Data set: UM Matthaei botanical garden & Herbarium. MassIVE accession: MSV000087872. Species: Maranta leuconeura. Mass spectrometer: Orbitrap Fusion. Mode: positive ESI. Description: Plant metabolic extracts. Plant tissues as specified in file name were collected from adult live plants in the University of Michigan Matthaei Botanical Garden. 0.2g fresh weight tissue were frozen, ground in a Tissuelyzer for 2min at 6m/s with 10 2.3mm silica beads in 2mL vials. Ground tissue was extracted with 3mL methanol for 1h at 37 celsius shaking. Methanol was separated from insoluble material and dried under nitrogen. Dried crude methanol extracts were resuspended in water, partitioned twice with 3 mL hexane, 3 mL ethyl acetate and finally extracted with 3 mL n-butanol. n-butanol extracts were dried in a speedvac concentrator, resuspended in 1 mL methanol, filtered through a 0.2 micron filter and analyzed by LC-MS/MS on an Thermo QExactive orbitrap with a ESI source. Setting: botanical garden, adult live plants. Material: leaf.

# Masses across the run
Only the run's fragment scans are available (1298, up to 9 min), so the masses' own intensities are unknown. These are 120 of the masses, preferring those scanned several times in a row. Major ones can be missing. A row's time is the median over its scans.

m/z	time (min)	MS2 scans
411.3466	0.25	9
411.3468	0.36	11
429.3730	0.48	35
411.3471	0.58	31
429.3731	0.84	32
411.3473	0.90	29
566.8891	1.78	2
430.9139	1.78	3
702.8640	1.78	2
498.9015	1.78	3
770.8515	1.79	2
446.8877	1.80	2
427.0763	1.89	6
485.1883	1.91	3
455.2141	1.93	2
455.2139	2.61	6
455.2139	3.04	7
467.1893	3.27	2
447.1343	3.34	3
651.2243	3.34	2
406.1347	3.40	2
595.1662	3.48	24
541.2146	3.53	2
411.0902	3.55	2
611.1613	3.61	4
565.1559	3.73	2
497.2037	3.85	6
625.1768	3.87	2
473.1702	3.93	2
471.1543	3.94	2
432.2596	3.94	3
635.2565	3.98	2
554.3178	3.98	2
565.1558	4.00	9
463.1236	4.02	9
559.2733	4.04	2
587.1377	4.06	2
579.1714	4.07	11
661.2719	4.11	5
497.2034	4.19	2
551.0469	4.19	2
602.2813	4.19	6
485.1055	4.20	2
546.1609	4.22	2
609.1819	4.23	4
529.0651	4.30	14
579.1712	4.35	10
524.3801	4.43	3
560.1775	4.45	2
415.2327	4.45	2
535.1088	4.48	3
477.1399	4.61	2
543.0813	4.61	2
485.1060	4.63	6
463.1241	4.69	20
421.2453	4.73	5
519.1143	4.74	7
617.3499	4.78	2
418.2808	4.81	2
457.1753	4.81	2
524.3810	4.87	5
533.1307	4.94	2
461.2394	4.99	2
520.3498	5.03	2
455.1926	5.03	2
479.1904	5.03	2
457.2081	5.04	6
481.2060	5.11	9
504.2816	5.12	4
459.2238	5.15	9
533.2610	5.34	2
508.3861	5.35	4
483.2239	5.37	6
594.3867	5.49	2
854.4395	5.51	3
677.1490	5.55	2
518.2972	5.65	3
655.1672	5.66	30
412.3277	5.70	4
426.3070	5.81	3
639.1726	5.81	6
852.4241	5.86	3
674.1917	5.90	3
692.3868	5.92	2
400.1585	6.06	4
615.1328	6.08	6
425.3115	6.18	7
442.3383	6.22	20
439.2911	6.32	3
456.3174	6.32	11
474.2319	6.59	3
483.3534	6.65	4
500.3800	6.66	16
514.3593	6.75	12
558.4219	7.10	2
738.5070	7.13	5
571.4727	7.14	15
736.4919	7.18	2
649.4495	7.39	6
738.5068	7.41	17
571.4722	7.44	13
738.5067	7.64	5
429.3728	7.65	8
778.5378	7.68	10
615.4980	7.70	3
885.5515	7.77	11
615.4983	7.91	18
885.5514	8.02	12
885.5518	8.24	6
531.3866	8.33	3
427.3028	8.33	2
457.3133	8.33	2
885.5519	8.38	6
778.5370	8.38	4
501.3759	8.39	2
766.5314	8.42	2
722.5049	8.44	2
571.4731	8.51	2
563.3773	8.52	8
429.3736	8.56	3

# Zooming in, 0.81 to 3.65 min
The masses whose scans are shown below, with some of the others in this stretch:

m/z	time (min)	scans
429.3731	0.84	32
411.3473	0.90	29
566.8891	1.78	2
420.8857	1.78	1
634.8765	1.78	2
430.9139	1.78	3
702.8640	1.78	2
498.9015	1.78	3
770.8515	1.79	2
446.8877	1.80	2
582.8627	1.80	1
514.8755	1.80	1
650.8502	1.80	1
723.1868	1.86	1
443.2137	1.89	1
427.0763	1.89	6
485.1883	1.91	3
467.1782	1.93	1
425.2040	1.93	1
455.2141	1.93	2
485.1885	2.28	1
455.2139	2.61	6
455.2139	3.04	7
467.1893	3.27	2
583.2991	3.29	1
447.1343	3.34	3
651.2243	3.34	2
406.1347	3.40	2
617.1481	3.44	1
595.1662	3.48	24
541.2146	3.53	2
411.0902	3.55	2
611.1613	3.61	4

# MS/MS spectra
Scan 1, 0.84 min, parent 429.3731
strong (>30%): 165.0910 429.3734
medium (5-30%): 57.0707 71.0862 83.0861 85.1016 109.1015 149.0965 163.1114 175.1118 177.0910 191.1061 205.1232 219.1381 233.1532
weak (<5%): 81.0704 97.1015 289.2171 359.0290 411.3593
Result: Ion formula C29H49O2+; adduct and structure open. Likely class: Prenol lipids.
Peak formulas, by exact mass:
57.0707: C4H9+
71.0862: C5H11+
81.0704: C6H9+
83.0861: C6H11+
85.1016: C6H13+
97.1015: C7H13+
109.1015: C8H13+
149.0965: C10H13O+
163.1114: C11H15O+
165.0910: C10H13O2+
175.1118: C12H15O+
177.0910: C11H13O2+
191.1061: C12H15O2+
205.1232: C13H17O2+
219.1381: C14H19O2+
233.1532: C15H21O2+
289.2171: C19H29O2+
429.3734: precursor

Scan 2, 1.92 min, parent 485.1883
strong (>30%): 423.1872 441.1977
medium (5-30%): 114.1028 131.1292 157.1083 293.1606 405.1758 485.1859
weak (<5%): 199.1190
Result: Tentative formulas, best first: C20H29N4O10+, score 0.13. Losses from the precursor: CO2 to 441.1977. By mass alone: 157.1083 C6H13N4O+, 131.1292 C5H15N4+.

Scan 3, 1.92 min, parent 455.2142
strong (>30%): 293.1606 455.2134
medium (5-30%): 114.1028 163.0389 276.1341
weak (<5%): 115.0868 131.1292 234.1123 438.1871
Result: Ion C20H31N4O8+, likely [M+H]+ of C20H30N4O8; structure open.
Peak formulas, by exact mass:
114.1028: C5H12N3+
115.0868: C5H11N2O+
131.1292: C5H15N4+
163.0389: C9H7O3+
234.1123: C13H16NO3+
276.1341: C14H18N3O3+
293.1606: C14H21N4O3+
438.1871: C20H28N3O8+
455.2134: precursor

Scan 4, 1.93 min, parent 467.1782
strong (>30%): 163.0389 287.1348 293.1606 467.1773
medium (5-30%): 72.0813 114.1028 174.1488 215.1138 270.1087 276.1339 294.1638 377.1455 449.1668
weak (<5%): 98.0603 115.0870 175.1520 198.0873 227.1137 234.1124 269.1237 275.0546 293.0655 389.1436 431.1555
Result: Tentative formulas, best first: C20H27N4O9+, score 0.26; C21H31N4O4S2+, score 0.10. Losses from the precursor: H2O to 449.1668. By mass alone: 72.0813 C4H10N+.

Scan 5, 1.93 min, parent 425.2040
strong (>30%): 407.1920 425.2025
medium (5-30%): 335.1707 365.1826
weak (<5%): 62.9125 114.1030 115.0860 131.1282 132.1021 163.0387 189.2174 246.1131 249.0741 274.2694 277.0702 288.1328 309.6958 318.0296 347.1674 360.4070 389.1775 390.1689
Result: Tentative formulas, best first: C19H29N4O7+, score 0.16. Losses from the precursor: C2H4O2 to 365.1826. By mass alone: 132.1021 C6H14NO2+, 115.0860 C5H11N2O+.

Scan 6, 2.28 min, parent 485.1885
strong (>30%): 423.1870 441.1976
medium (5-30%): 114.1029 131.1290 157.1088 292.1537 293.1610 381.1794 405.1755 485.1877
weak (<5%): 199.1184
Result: Tentative formulas, best first: C20H29N4O10+, score 0.08. Losses from the precursor: CO2 to 441.1976. By mass alone: 131.1290 C5H15N4+.

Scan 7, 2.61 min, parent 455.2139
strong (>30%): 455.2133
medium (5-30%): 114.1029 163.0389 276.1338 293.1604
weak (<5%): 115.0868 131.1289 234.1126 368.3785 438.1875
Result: Ion C20H31N4O8+, likely [M+H]+ of C20H30N4O8; structure open. Likely class: Cinnamic acids and derivatives.
Peak formulas, by exact mass:
114.1029: C5H12N3+
115.0868: C5H11N2O+
131.1289: C5H15N4+
163.0389: C9H7O3+
234.1126: C13H16NO3+
276.1338: C14H18N3O3+
438.1875: C20H28N3O8+
455.2133: precursor

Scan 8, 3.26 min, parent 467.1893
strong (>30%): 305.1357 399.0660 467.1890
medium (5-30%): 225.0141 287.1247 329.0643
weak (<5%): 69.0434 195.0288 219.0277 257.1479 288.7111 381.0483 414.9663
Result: Ion C21H32NaO10+, likely [M+Na]+ of C21H32O10; structure open.
Peak formulas, by exact mass:
195.0288: C9H7O5+
219.0277: C9H8NaO5+
287.1247: C15H20NaO4+
305.1357: C15H22NaO5+
467.1890: precursor

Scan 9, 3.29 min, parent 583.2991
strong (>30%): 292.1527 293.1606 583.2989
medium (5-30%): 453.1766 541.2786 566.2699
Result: Possibly a dimer of the ion at 292.1527.

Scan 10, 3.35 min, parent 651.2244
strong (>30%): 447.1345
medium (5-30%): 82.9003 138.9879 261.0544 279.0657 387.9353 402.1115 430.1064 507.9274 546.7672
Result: Tentative composition C26H39N2O17+. Another ion of the same compound would help confirm this.
Peak formulas, by exact mass:
261.0544: C17H9O3+
279.0657: C17H11O4+
447.1345: C15H27O15+

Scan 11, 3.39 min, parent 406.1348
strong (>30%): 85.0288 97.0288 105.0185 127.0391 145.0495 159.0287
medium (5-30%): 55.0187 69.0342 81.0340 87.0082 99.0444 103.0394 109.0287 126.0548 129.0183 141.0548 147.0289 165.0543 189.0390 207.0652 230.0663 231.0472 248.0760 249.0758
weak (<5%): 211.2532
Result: Ion C16H24NO11+, likely [M+NH4]+ of C16H20O11; structure open. Likely class: Organooxygen compounds.
Possible structures for C16H20O11 [M+NH4]+ (probability):
0.13 COc1cc(OC2OC(COC(=O)CC(=O)O)C(O)C(O)C2O)ccc1O (in silico)
0.87 not listed
Peak formulas, by exact mass:
55.0187: C3H3O+
69.0342: C4H5O+
81.0340: C5H5O+
85.0288: C4H5O2+
87.0082: C3H3O3+
97.0288: C5H5O2+
99.0444: C5H7O2+
103.0394: C4H7O3+
105.0185: C3H5O4+
109.0287: C6H5O2+
127.0391: C6H7O3+
129.0183: C5H5O4+
141.0548: C7H9O3+
145.0495: C6H9O4+
147.0289: C5H7O5+
159.0287: C6H7O5+
165.0543: C9H9O3+
189.0390: C7H9O6+
207.0652: C11H11O4+
230.0663: C9H12NO6+
248.0760: C9H14NO7+
249.0758: C13H13O5+

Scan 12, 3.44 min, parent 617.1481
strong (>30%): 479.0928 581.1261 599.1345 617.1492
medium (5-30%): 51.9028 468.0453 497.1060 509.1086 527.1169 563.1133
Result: Ion formula C27H30NaO15+; adduct and structure open. Likely class: Flavonoids.
Peak formulas, by exact mass:
479.0928: C23H20NaO10+
617.1492: precursor

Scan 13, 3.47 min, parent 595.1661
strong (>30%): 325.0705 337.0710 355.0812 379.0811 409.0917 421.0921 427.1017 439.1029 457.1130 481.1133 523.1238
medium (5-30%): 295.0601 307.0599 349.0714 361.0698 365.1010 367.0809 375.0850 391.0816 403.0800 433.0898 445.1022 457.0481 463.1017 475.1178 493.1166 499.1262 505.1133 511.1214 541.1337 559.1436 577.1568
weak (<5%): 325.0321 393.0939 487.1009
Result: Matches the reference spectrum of Vicenin 2. Formula C27H30O15, ion [M+H]+, structure O=c1cc(-c2ccc(O)cc2)oc2c(C3OC(CO)C(O)C(O)C3O)c(O)c(C3OC(CO)C(O)C(O)C3O)c(O)c12. Isomers are not excluded. (Flavonoids).
Peak formulas, by exact mass:
295.0601: C17H11O5+
307.0599: C18H11O5+
325.0705: C18H13O6+
337.0710: C19H13O6+
355.0812: C19H15O7+
365.1010: C21H17O6+
367.0809: C20H15O7+
427.1017: C22H19O9+
457.1130: C23H21O10+
463.1017: C25H19O9+
481.1133: C25H21O10+
499.1262: C25H23O11+
505.1133: C27H21O10+
511.1214: C26H23O11+
523.1238: C27H23O11+
541.1337: C27H25O12+
559.1436: C27H27O13+

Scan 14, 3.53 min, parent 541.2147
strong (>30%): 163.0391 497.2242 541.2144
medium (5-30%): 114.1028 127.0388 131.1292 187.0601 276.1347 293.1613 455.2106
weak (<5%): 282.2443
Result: Losses from the precursor: CO2 to 497.2242. By mass alone: 131.1292 C5H15N4+.

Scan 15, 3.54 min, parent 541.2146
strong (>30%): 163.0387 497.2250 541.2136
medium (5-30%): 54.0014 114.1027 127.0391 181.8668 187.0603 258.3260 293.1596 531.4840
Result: Tentative formulas, best first: C22H37O15+, score 0.18; C23H33N4O11+, score 0.08. Losses from the precursor: CO2 to 497.2250. By mass alone: 127.0391 C6H7O3+, 114.1027 C5H12N3+.

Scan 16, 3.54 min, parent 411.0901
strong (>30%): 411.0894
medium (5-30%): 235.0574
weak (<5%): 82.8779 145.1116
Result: Tentative composition C16H20NaO11+.
Peak formulas, by exact mass:
235.0574: C10H12NaO5+
411.0894: precursor

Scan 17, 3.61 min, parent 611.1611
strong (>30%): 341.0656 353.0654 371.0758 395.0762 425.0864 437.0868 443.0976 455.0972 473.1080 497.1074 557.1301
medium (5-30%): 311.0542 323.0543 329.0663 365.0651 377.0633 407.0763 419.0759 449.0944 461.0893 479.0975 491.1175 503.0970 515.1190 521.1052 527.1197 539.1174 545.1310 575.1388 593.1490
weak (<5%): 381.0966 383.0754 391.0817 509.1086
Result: Ion formula C27H31O16+; adduct and structure open.
Peak formulas, by exact mass:
311.0542: C17H11O6+
323.0543: C18H11O6+
329.0663: C17H13O7+
341.0656: C18H13O7+
353.0654: C19H13O7+
371.0758: C19H15O8+
381.0966: C21H17O7+
383.0754: C20H15O8+
443.0976: C22H19O10+
449.0944: C17H21O14+
461.0893: C25H17O9+
473.1080: C23H21O11+
479.0975: C25H19O10+
491.1175: C23H23O12+
497.1074: C25H21O11+
509.1086: C26H21O11+
515.1190: C25H23O12+
527.1197: C26H23O12+
539.1174: C27H23O12+
545.1310: C26H25O13+
557.1301: C27H25O13+
575.1388: C27H27O14+
593.1490: C27H29O15+

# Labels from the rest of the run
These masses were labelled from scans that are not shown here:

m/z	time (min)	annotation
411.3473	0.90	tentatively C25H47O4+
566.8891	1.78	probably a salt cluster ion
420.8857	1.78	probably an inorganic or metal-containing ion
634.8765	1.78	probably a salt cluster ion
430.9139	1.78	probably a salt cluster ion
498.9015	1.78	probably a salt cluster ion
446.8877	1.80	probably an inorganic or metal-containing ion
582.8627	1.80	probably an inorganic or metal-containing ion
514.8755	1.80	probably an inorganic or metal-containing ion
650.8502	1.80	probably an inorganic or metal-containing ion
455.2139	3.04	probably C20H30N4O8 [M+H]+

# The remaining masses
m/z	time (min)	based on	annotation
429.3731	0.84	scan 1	C29H49O2+
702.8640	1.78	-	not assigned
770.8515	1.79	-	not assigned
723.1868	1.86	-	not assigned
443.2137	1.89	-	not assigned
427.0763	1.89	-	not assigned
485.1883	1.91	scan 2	not assigned
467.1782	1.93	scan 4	not assigned
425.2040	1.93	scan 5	not assigned
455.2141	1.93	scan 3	probably C20H30N4O8 [M+H]+
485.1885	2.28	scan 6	not assigned
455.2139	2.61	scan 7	probably C20H30N4O8 [M+H]+
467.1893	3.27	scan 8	probably C21H32O10 [M+Na]+
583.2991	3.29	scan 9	not assigned
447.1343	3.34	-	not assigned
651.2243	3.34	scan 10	tentatively C26H39N2O17+
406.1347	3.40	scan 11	probably C16H20O11 [M+NH4]+
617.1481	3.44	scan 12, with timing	probably [M+Na]+ of the molecule that gives 595.1662 (putatively Vicenin 2)
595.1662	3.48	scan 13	putatively Vicenin 2, C27H30O15 [M+H]+
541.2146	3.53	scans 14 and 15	not assigned
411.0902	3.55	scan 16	tentatively C16H20NaO11+
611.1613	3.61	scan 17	C27H31O16+

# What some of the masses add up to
- At 3.48 min, 2 masses probably come from one molecule, putatively Vicenin 2 (C27H30O15): 595.1662 [M+H]+ and 617.1481 [M+Na]+.